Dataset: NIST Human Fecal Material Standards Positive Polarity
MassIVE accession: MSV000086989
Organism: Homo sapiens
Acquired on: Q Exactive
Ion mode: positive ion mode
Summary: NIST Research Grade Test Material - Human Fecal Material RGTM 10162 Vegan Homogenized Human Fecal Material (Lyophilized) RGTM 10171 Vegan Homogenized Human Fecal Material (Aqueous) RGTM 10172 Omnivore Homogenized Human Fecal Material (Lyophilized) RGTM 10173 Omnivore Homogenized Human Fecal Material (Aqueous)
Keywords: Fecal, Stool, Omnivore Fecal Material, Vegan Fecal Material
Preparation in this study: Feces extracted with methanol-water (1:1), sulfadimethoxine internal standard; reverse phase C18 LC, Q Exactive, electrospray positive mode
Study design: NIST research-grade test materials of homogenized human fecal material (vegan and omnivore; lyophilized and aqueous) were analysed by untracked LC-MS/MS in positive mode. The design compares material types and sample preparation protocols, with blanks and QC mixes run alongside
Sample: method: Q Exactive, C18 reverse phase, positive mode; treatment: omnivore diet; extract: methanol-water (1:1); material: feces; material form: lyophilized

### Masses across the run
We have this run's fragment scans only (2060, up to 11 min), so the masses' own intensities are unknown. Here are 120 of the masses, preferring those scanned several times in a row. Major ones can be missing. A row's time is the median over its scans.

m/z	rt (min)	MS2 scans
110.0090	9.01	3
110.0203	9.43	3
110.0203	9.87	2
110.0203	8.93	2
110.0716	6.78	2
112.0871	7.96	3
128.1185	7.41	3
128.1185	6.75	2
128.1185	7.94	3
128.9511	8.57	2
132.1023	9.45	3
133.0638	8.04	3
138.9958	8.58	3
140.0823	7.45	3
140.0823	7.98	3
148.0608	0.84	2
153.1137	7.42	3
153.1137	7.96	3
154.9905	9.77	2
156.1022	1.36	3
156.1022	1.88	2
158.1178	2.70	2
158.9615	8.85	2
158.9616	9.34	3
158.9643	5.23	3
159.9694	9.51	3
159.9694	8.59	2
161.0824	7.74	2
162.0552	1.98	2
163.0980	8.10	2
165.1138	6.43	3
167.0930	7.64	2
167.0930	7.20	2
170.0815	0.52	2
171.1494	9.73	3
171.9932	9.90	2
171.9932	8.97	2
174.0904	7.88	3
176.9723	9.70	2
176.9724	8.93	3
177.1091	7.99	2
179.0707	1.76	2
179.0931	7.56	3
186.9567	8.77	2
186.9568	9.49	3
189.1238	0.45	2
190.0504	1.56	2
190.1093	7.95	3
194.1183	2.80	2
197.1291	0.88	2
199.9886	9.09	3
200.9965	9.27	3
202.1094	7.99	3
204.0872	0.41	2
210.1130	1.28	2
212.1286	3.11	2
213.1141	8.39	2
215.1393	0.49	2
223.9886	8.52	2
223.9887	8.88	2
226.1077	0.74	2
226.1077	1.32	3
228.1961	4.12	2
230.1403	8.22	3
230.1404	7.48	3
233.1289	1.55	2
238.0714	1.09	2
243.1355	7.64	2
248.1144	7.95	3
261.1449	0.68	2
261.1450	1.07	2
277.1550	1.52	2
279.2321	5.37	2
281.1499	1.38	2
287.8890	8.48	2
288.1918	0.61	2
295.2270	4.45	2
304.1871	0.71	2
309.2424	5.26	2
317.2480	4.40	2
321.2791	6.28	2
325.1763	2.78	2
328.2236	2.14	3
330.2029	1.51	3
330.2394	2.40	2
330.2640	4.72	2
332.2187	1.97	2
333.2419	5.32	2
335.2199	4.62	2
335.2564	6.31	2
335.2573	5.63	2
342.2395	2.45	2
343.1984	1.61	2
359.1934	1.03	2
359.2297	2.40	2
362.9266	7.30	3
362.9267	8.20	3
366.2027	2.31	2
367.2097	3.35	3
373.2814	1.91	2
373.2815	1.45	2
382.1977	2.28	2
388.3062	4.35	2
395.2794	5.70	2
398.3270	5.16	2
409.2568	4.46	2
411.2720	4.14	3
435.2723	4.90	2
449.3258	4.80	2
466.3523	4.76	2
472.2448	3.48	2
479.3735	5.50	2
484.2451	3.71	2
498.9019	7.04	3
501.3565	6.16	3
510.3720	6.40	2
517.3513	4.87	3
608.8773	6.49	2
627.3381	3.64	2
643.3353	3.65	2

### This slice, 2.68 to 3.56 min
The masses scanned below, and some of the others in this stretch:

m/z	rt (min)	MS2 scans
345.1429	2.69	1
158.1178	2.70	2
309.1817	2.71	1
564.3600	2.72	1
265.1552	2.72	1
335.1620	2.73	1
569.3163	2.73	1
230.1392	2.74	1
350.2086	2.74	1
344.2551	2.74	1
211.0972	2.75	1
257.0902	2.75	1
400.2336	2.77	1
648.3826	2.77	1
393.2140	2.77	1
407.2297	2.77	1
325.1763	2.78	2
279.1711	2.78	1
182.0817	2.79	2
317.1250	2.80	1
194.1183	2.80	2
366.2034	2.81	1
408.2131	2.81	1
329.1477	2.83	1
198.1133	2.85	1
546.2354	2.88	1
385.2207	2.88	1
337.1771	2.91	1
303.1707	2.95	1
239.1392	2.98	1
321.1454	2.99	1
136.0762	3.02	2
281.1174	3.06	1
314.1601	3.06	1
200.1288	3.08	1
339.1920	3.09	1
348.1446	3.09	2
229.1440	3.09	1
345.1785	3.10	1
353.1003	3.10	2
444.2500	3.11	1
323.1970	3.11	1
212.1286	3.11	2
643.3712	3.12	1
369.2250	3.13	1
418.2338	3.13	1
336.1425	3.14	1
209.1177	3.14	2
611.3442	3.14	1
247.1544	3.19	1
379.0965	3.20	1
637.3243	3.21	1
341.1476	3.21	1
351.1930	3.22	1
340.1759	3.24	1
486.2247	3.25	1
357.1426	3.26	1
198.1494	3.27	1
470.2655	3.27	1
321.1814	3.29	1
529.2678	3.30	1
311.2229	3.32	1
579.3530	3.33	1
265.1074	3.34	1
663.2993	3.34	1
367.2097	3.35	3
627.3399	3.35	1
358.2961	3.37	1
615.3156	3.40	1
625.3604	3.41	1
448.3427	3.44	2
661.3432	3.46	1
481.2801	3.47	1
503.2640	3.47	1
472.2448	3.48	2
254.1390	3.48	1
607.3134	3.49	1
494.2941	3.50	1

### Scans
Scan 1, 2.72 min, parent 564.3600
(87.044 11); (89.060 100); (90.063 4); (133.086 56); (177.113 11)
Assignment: dodecaethylene glycol, C24H50O13, [M+NH4]+, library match (level 2). SMILES OCCOCCOCCOCCOCCOCCOCCOCCOCCOCCOCCOCCO. Class: Organic oxygen compounds / Organooxygen compounds.
Fragment ions:
- 177.113 C8H17O4+ from *CCOCCOCCOCCO
- 133.086 C6H13O3+ from *CCOCCOCCO
- 89.060 C4H9O2+ from *CCOCCO
- 87.044 C4H7O2+

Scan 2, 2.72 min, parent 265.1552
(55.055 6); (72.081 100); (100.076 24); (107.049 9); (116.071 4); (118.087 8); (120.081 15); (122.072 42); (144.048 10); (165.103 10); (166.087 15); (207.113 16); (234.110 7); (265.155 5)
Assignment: Tentatively Valylphenylalanine, CC(C)C(N)C(=O)NC(Cc1ccccc1)C(=O)O or a related isomer (C14H20N2O3, [M+H]+). Class: Carboxylic acids and derivatives.
Structure candidates for C14H20N2O3 [M+H]+, most likely first:
- Valylphenylalanine, CC(C)C(N)C(=O)NC(Cc1ccccc1)C(=O)O (0.10)
- not listed (0.90)
Fragment ions:
- 265.155 precursor
- 207.113 C11H15N2O2+ (C3H6O lost)
- 166.087 C9H12NO2+ (C5H9NO lost)
- 165.103 C9H13N2O+
- 120.081 C8H10N+
- 118.087 C5H12NO2+
- 116.071 C5H10NO2+
- 107.049 C7H7O+
- 100.076 C5H10NO+
- 72.081 C4H10N+
- 55.055 C4H7+

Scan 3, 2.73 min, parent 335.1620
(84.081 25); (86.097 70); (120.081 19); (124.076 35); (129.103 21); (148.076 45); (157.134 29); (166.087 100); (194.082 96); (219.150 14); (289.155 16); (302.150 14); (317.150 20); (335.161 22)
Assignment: Ion C17H23N2O5+, likely [M+H]+ of C17H22N2O5; structure open.
Fragment ions:
- 335.161 precursor
- 317.150 C17H21N2O4+ (H2O lost)
- 289.155 C16H21N2O3+ (CH2O2 lost)
- 219.150 C13H19N2O+
- 194.082 C10H12NO3+
- 166.087 C9H12NO2+
- 157.134 C8H17N2O+
- 148.076 C9H10NO+
- 129.103 C6H13N2O+
- 124.076 C7H10NO+
- 120.081 C8H10N+
- 86.097 C5H12N+
- 84.081 C5H10N+

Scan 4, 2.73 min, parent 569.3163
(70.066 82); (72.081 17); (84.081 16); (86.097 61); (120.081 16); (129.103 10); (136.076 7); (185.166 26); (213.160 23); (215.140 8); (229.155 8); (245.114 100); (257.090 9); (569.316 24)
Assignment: Elutes with scan 1, and the two masses fit one molecule, C24H50O13, as [M+NH4]+ there and [M+Na]+ here. Without that clue: Low-mass fragments fit 136.076 C8H10NO+, 129.103 C6H13N2O+, 120.081 C8H10N+, 86.097 C5H12N+, 84.081 C5H10N+, 72.081 C4H10N+, 70.066 C4H8N+. Often a marker: 120.081 (phenylalanine immonium), 86.097 (leucine or isoleucine immonium), 84.081 (lysine or pipecolate immonium); isomers are possible. Formula candidates: C23H41N10O7+ 0.21.

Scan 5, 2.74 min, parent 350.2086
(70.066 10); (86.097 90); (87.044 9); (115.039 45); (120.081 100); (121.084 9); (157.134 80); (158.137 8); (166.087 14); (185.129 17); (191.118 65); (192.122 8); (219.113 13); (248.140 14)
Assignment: Ion C18H28N3O4+, likely [M+H]+ of C18H27N3O4; structure open.
Structure candidates for C18H27N3O4 [M+H]+, most likely first:
- Ala-Phe-Leu, CC(C)CC(NC(=O)C(Cc1ccccc1)NC(=O)C(C)N)C(=O)O (0.16)
- Ala-Phe-Ile, CCC(C)C(NC(=O)C(Cc1ccccc1)NC(=O)C(C)N)C(=O)O (0.12)
- not listed (0.72)
Fragment ions:
- 248.140 C13H18N3O2+
- 219.113 C12H15N2O2+
- 191.118 C11H15N2O+
- 185.129 C9H17N2O2+
- 166.087 C9H12NO2+
- 157.134 C8H17N2O+
- 120.081 C8H10N+
- 115.039 C5H7O3+
- 87.044 C4H7O2+
- 86.097 C5H12N+
- 70.066 C4H8N+

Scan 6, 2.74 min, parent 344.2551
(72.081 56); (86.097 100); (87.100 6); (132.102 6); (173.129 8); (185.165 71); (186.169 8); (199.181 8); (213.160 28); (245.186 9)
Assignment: Ion C17H34N3O4+, likely [M+H]+ of C17H33N3O4; structure open. Class: Polypeptides.
Structure candidates for C17H33N3O4 [M+H]+, most likely first:
- Val-Ile-Ile, CCC(C)C(NC(=O)C(NC(=O)C(N)C(C)C)C(C)CC)C(=O)O (0.06)
- Val-Ile-Leu, CCC(C)C(NC(=O)C(N)C(C)C)C(=O)NC(CC(C)C)C(=O)O (0.04)
- Val-Leu-Ile, CCC(C)C(NC(=O)C(CC(C)C)NC(=O)C(N)C(C)C)C(=O)O (0.03)
- not listed (0.87)
Fragment ions:
- 245.186 C12H25N2O3+ (C5H9NO lost)
- 213.160 C11H21N2O2+
- 199.181 C11H23N2O+
- 185.165 C10H21N2O+
- 173.129 C8H17N2O2+
- 132.102 C6H14NO2+
- 86.097 C5H12N+
- 72.081 C4H10N+

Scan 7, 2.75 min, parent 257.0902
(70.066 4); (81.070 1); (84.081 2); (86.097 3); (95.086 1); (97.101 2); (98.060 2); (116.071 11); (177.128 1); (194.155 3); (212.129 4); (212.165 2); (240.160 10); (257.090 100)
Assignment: The ion is C12H14N2NaO3+. Another ion of the same compound would help confirm this.

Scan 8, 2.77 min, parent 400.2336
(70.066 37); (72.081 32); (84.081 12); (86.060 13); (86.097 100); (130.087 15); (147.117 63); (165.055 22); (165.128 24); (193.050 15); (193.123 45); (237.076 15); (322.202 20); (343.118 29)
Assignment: Best ion formula, uncertain: C20H34NO7+.
Fragment ions:
- 322.202 C18H28NO4+ (C2H6O3 lost)
- 193.123 C12H17O2+
- 193.050 C10H9O4+
- 165.128 C11H17O+
- 165.055 C9H9O3+
- 147.117 C11H15+
- 130.087 C6H12NO2+
- 86.097 C5H12N+
- 86.060 C4H8NO+
- 84.081 C5H10N+
- 72.081 C4H10N+
- 70.066 C4H8N+

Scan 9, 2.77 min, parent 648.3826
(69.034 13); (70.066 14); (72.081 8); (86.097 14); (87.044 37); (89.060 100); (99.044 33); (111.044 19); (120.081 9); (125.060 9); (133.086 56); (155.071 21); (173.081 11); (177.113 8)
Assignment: Ion C28H58NO15+, likely [M+NH4]+ of C28H54O15; structure open.
Fragment ions:
- 177.113 C8H17O4+
- 173.081 C8H13O4+
- 155.071 C8H11O3+
- 133.086 C6H13O3+
- 125.060 C7H9O2+
- 111.044 C6H7O2+
- 99.044 C5H7O2+
- 89.060 C4H9O2+
- 87.044 C4H7O2+
- 69.034 C4H5O+

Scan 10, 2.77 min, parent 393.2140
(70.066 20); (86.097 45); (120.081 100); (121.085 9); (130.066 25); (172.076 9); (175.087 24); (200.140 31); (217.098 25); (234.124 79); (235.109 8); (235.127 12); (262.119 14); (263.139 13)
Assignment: Tentatively Asn-Phe-Leu, CC(C)CC(NC(=O)C(Cc1ccccc1)NC(=O)C(N)CC(N)=O)C(=O)O or a related isomer (C19H28N4O5, [M+H]+). Class: Polypeptides.
Structure candidates for C19H28N4O5 [M+H]+, most likely first:
- Asn-Phe-Leu, CC(C)CC(NC(=O)C(Cc1ccccc1)NC(=O)C(N)CC(N)=O)C(=O)O (0.32)
- Asn-Phe-Ile, CCC(C)C(NC(=O)C(Cc1ccccc1)NC(=O)C(N)CC(N)=O)C(=O)O (0.09)
- not listed (0.59)
Fragment ions:
- 263.139 C14H19N2O3+
- 262.119 C13H16N3O3+
- 235.109 C12H15N2O3+
- 234.124 C12H16N3O2+
- 217.098 C12H13N2O2+
- 200.140 C9H18N3O2+
- 175.087 C10H11N2O+
- 172.076 C11H10NO+
- 130.066 C9H8N+
- 120.081 C8H10N+
- 86.097 C5H12N+
- 70.066 C4H8N+

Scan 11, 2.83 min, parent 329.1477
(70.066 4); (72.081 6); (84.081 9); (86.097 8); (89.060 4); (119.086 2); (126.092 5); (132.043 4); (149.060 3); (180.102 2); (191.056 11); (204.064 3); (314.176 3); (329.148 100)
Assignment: Best ion formula, uncertain: C16H22N2NaO4+.
Fragment ions:
- 329.148 precursor
- 204.064 C9H11NNaO3+
- 191.056 C8H10NNaO3+•
- 180.102 C10H14NO2+
- 149.060 C9H9O2+
- 132.043 C6H7NNaO+
- 126.092 C7H12NO+
- 119.086 C9H11+
- 86.097 C5H12N+
- 84.081 C5H10N+
- 72.081 C4H10N+
- 70.066 C4H8N+

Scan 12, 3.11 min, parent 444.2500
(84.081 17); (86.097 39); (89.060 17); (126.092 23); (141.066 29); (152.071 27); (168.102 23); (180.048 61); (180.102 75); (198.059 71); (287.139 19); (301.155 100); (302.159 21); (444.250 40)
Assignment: Low-mass fragments fit 152.071 C8H10NO2+, 141.066 C6H9N2O2+, 126.092 C7H12NO+, 89.060 C4H9O2+, 86.097 C5H12N+, 84.081 C5H10N+. Often a marker: 89.060 (polyethylene glycol unit), 86.097 (leucine or isoleucine immonium), 84.081 (lysine or pipecolate immonium); isomers are possible.

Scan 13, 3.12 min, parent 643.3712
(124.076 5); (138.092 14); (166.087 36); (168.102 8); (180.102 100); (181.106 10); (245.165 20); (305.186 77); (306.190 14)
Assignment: Low-mass fragments fit 138.092 C8H12NO+. Formula candidates: C34H51N4O8+ 0.23.

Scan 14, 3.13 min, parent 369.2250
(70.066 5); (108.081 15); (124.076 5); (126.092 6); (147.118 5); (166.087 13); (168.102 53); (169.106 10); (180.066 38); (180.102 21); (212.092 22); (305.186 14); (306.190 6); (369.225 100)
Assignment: Best ion formula, uncertain: C18H34NaO6+. Another ion of the same compound would help confirm this. Some main peaks are unassigned, so the spectrum may be mixed.

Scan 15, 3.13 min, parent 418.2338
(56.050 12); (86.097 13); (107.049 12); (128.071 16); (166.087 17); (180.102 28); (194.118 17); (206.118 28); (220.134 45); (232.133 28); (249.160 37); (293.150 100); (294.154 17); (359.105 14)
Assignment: Best ion formula, uncertain: C22H32N3O5+.
Fragment ions:
- 293.150 C15H21N2O4+
- 249.160 C14H21N2O2+
- 232.133 C14H18NO2+
- 220.134 C13H18NO2+
- 206.118 C12H16NO2+
- 194.118 C11H16NO2+
- 180.102 C10H14NO2+
- 166.087 C9H12NO2+
- 128.071 C6H10NO2+
- 107.049 C7H7O+
- 86.097 C5H12N+
- 56.050 C3H6N+

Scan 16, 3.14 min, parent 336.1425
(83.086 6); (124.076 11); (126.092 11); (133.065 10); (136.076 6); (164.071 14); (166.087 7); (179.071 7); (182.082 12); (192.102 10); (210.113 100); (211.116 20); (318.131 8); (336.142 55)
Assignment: Best ion formula, uncertain: C15H23NNaO6+. Another ion of the same compound would help confirm this.
Fragment ions:
- 336.142 precursor
- 318.131 C15H21NNaO5+ (H2O lost)
- 210.113 C11H16NO3+
- 192.102 C11H14NO2+
- 182.082 C9H12NO3+
- 179.071 C10H11O3+
- 166.087 C9H12NO2+
- 164.071 C9H10NO2+
- 136.076 C8H10NO+
- 133.065 C9H9O+
- 126.092 C7H12NO+
- 124.076 C7H10NO+
- 83.086 C6H11+

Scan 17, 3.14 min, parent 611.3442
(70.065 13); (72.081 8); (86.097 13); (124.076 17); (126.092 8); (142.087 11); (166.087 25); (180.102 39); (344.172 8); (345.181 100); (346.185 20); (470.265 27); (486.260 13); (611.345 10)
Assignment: Ion C33H47N4O7+, likely [M+H]+ of C33H46N4O7; structure open. Class: Tetrapyrroles and derivatives.
Structure candidates for C33H46N4O7 [M+H]+, most likely first:
- CCC1C(C=C2NC(Cc3[nH]c(CC4NC(=O)C(C(C)O)=C4C)c(C)c3CCC(=O)O)=C(CCC(=O)O)C2C)NC(=O)C1C (0.09)
- CCC1C(CC2=NC(Cc3[nH]c(CC4NC(=O)C(CCO)=C4C)c(C)c3CCC(=O)O)C(CCC(=O)O)=C2C)NC(=O)C1C (in silico) (0.07)
- CCC1=C(C)C(Cc2[nH]c(Cc3[nH]c(CC4NC(=O)C(C)C4CCO)c(C)c3CCC(=O)O)c(CCC(=O)O)c2C)NC1=O (in silico) (0.04)
- not listed (0.80)
Fragment ions:
- 611.345 precursor
- 486.260 C26H36N3O6+
- 470.265 C26H36N3O5+
- 345.181 C19H25N2O4+
- 344.172 C16H26NO7+
- 180.102 C10H14NO2+
- 166.087 C9H12NO2+
- 142.087 C7H12NO2+
- 126.092 C7H12NO+
- 124.076 C7H10NO+
- 86.097 C5H12N+
- 72.081 C4H10N+
- 70.065 C4H8N+

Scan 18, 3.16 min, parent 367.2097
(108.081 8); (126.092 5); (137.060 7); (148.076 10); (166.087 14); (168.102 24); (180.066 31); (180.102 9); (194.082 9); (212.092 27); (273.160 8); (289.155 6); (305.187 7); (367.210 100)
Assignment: Low-mass fragments fit 137.060 C8H9O2+, 126.092 C7H12NO+, 108.081 C7H10N+.

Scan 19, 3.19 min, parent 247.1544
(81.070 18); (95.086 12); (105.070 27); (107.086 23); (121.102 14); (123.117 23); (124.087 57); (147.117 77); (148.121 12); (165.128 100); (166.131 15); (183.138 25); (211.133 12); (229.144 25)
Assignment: Ion C12H23O5+, likely [M+H]+ of C12H22O5; structure open.
Structure candidates for C12H22O5 [M+H]+, most likely first:
- 3-hydroxydodecanedioic acid, O=C(O)CCCCCCCCC(O)CC(=O)O (0.10)
- 5-hydroxydodecanedioic acid, O=C(O)CCCCCCC(O)CCCC(=O)O (0.04)
- 2-hydroxydodecanedioic acid, O=C(O)CCCCCCCCCC(O)C(=O)O (0.04)
- not listed (0.82)
Fragment ions:
- 229.144 C12H21O4+ (H2O lost)
- 211.133 C12H19O3+ (2 H2O lost)
- 183.138 C11H19O2+ (CH2O2 + H2O lost)
- 165.128 C11H17O+
- 147.117 C11H15+
- 123.117 C9H15+
- 121.102 C9H13+
- 107.086 C8H11+
- 105.070 C8H9+
- 95.086 C7H11+
- 81.070 C6H9+

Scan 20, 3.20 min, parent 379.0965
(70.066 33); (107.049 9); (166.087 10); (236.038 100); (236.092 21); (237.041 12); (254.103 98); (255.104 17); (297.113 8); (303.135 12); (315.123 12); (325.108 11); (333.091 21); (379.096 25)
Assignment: Ion C17H19N2O6S+, likely [M+H]+ of C17H18N2O6S; structure open. This scan alone may not settle the call.
Fragment ions:
- 379.096 precursor
- 333.091 C16H17N2O4S+ (CH2O2 lost)
- 303.135 C16H19N2O4+ (CO2S lost)
- 254.103 C12H16NO5+
- 236.092 C12H14NO4+
- 236.038 C11H10NO3S+
- 166.087 C9H12NO2+
- 107.049 C7H7O+
- 70.066 C4H8N+

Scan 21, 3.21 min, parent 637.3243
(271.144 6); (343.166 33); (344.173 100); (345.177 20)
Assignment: Ion C34H45N4O8+, likely [2M+H]+ of C17H22N2O4; structure open. Another ion of the same compound would help confirm this.
Fragment ions:
- 344.173 C19H24N2O4+•
- 343.166 C19H23N2O4+
- 271.144 C16H19N2O2+

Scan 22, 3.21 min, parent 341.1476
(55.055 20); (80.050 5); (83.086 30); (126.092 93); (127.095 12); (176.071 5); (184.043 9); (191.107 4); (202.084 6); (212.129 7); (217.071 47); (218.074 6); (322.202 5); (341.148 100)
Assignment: Ion C17H22N2NaO4+, likely [M+Na]+ of C17H22N2O4; structure open. Another ion of the same compound would help confirm this.
Fragment ions:
- 341.148 precursor
- 217.071 C10H12NNaO3+•
- 212.129 C11H18NO3+
- 202.084 C10H13NNaO2+
- 191.107 C12H15O2+
- 176.071 C10H10NO2+
- 126.092 C7H12NO+
- 83.086 C6H11+
- 80.050 C5H6N+
- 55.055 C4H7+

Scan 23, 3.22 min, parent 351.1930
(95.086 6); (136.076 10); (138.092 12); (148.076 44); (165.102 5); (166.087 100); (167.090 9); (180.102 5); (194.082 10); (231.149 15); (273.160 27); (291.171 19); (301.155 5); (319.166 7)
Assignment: Best ion formula, uncertain: C18H27N2O5+.
Fragment ions:
- 319.166 C17H23N2O4+ (CH4O lost)
- 301.155 C17H21N2O3+
- 291.171 C16H23N2O3+ (C2H4O2 lost)
- 273.160 C16H21N2O2+ (C2H6O3 lost)
- 231.149 C14H19N2O+
- 194.082 C10H12NO3+
- 180.102 C10H14NO2+
- 166.087 C9H12NO2+
- 165.102 C9H13N2O+
- 148.076 C9H10NO+
- 138.092 C8H12NO+
- 136.076 C8H10NO+
- 95.086 C7H11+

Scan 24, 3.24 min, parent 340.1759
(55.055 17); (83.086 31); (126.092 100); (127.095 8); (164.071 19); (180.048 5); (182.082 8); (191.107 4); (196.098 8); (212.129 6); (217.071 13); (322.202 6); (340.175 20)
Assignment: Best ion formula, uncertain: C17H26NO6+. This scan alone may not settle the call.
Fragment ions:
- 340.175 precursor
- 217.071 C9H13O6+
- 212.129 C11H18NO3+
- 196.098 C10H14NO3+
- 191.107 C12H15O2+
- 182.082 C9H12NO3+
- 164.071 C9H10NO2+
- 126.092 C7H12NO+
- 83.086 C6H11+
- 55.055 C4H7+

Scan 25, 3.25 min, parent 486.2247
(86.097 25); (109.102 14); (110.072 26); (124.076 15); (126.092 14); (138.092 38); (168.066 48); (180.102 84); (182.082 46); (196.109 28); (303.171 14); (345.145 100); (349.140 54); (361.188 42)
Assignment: Low-mass fragments fit 168.066 C8H10NO3+, 138.092 C8H12NO+, 126.092 C7H12NO+, 124.076 C7H10NO+, 110.072 C5H8N3+, 109.102 C8H13+, 86.097 C5H12N+. Often a marker: 110.072 (histidine immonium), 86.097 (leucine or isoleucine immonium); isomers are possible. Formula candidates: C25H32N3O7+ 0.08.

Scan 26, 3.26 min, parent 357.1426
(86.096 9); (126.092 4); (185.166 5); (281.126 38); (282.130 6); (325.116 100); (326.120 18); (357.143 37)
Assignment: Ion C17H22N2NaO5+, likely [M+Na]+ of C17H22N2O5; structure open. This scan alone may not settle the call.
Fragment ions:
- 357.143 precursor
- 325.116 C16H18N2NaO4+ (CH4O lost)
- 281.126 C15H18N2NaO2+ (C2H4O3 lost)
- 126.092 C7H12NO+
- 86.096 C5H12N+

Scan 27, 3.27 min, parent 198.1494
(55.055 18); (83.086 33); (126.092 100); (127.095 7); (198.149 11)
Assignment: Best ion formula, uncertain: C11H20NO2+.
Fragment ions:
- 198.149 precursor
- 126.092 C7H12NO+ (C4H8O lost)
- 83.086 C6H11+
- 55.055 C4H7+

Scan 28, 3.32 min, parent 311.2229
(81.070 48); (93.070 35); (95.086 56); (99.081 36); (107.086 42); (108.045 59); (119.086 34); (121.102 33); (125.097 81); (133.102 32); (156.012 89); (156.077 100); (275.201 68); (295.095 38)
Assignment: The ion is C18H31O4+.
Fragment ions:
- 275.201 C18H27O2+ (2 H2O lost)
- 133.102 C10H13+
- 125.097 C8H13O+
- 121.102 C9H13+
- 119.086 C9H11+
- 107.086 C8H11+
- 99.081 C6H11O+
- 95.086 C7H11+
- 93.070 C7H9+
- 81.070 C6H9+

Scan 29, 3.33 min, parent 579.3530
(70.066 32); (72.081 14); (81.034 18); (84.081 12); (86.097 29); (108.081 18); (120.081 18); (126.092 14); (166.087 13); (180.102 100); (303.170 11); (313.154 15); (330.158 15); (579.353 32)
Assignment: Low-mass fragments fit 166.087 C9H12NO2+, 126.092 C7H12NO+, 120.081 C8H10N+, 108.081 C7H10N+, 86.097 C5H12N+, 84.081 C5H10N+, 81.034 C5H5O+, 72.081 C4H10N+, 70.066 C4H8N+. Often a marker: 120.081 (phenylalanine immonium), 86.097 (leucine or isoleucine immonium), 70.066 (proline immonium); isomers are possible.

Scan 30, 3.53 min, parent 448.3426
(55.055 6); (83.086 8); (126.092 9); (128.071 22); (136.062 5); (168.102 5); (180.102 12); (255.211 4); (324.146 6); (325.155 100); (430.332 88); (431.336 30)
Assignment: The ion is C27H46NO4+.

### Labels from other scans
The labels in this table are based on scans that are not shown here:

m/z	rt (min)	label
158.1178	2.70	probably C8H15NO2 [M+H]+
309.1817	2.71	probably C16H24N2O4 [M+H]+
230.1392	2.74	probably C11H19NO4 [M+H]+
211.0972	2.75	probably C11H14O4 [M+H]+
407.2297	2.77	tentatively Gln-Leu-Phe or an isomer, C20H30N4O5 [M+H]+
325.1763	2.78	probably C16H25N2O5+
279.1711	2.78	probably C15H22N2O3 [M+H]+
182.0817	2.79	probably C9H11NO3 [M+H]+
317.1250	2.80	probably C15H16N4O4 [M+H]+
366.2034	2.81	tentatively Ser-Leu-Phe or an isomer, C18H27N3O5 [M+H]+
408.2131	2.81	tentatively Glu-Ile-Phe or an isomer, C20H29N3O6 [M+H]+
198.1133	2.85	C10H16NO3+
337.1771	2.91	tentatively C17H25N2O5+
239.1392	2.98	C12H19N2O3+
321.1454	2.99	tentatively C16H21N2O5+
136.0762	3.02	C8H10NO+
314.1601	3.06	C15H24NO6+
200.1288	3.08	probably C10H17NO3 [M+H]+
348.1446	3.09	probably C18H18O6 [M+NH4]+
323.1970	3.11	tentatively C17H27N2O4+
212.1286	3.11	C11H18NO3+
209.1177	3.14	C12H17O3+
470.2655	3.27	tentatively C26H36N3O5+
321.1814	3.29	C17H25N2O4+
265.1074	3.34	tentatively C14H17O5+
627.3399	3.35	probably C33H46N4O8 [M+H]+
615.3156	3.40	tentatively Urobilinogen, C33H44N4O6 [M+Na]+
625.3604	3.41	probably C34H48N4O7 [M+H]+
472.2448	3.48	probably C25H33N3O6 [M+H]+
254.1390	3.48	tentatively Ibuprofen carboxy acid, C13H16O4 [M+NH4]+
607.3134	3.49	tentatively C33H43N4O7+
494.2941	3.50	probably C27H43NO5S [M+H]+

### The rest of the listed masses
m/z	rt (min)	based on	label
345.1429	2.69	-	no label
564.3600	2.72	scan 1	putatively dodecaethylene glycol, C24H50O13 [M+NH4]+, usually a lab contaminant
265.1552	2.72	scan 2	tentatively Valylphenylalanine or an isomer, C14H20N2O3 [M+H]+
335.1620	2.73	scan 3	probably C17H22N2O5 [M+H]+
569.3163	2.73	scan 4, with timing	probably [M+Na]+ of the molecule that gives 564.3600 (putatively dodecaethylene glycol), usually a lab contaminant
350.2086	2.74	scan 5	probably C18H27N3O4 [M+H]+
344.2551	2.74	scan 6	probably C17H33N3O4 [M+H]+
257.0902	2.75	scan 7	probably C12H14N2NaO3+
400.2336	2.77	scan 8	tentatively C20H34NO7+
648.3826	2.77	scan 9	probably C28H54O15 [M+NH4]+
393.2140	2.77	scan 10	tentatively Asn-Phe-Leu or an isomer, C19H28N4O5 [M+H]+
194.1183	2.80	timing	probably [M+H-2H2O]+ of the molecule that gives 230.1392 (C11H19NO4)
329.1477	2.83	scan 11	tentatively C16H22N2NaO4+
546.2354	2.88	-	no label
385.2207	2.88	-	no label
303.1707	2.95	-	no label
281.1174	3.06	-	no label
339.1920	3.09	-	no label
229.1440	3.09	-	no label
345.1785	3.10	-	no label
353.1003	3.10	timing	probably [M+Na]+ of the molecule that gives 348.1446 (C18H18O6)
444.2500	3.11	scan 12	no label
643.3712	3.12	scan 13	no label
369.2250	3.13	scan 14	tentatively C18H34NaO6+ (the spectrum may be mixed)
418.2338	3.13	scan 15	tentatively C22H32N3O5+
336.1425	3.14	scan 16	tentatively C15H23NNaO6+
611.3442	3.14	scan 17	probably C33H46N4O7 [M+H]+
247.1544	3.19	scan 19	probably C12H22O5 [M+H]+
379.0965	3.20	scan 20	probably C17H18N2O6S [M+H]+
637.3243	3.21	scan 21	probably C17H22N2O4 [2M+H]+
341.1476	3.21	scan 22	probably C17H22N2O4 [M+Na]+
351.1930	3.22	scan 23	tentatively C18H27N2O5+
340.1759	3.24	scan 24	tentatively C17H26NO6+
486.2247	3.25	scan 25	no label
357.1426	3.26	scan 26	probably C17H22N2O5 [M+Na]+
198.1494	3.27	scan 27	tentatively C11H20NO2+
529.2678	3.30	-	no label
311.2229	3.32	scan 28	C18H31O4+
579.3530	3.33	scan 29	no label
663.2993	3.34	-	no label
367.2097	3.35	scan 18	no label
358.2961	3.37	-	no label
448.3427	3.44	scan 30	probably C27H46NO4+
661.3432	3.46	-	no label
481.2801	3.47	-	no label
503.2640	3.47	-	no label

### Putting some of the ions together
- At 2.72 min, 2 masses probably come from one molecule, putatively dodecaethylene glycol (C24H50O13), usually a lab contaminant: 564.3600 [M+NH4]+ and 569.3163 [M+Na]+.
- At 2.74 min, 2 masses probably come from one molecule, C11H19NO4: 230.1392 [M+H]+ and 194.1183 [M+H-2H2O]+.
- At 3.09 min, 2 masses probably come from one molecule, C18H18O6: 348.1446 [M+NH4]+ and 353.1003 [M+Na]+.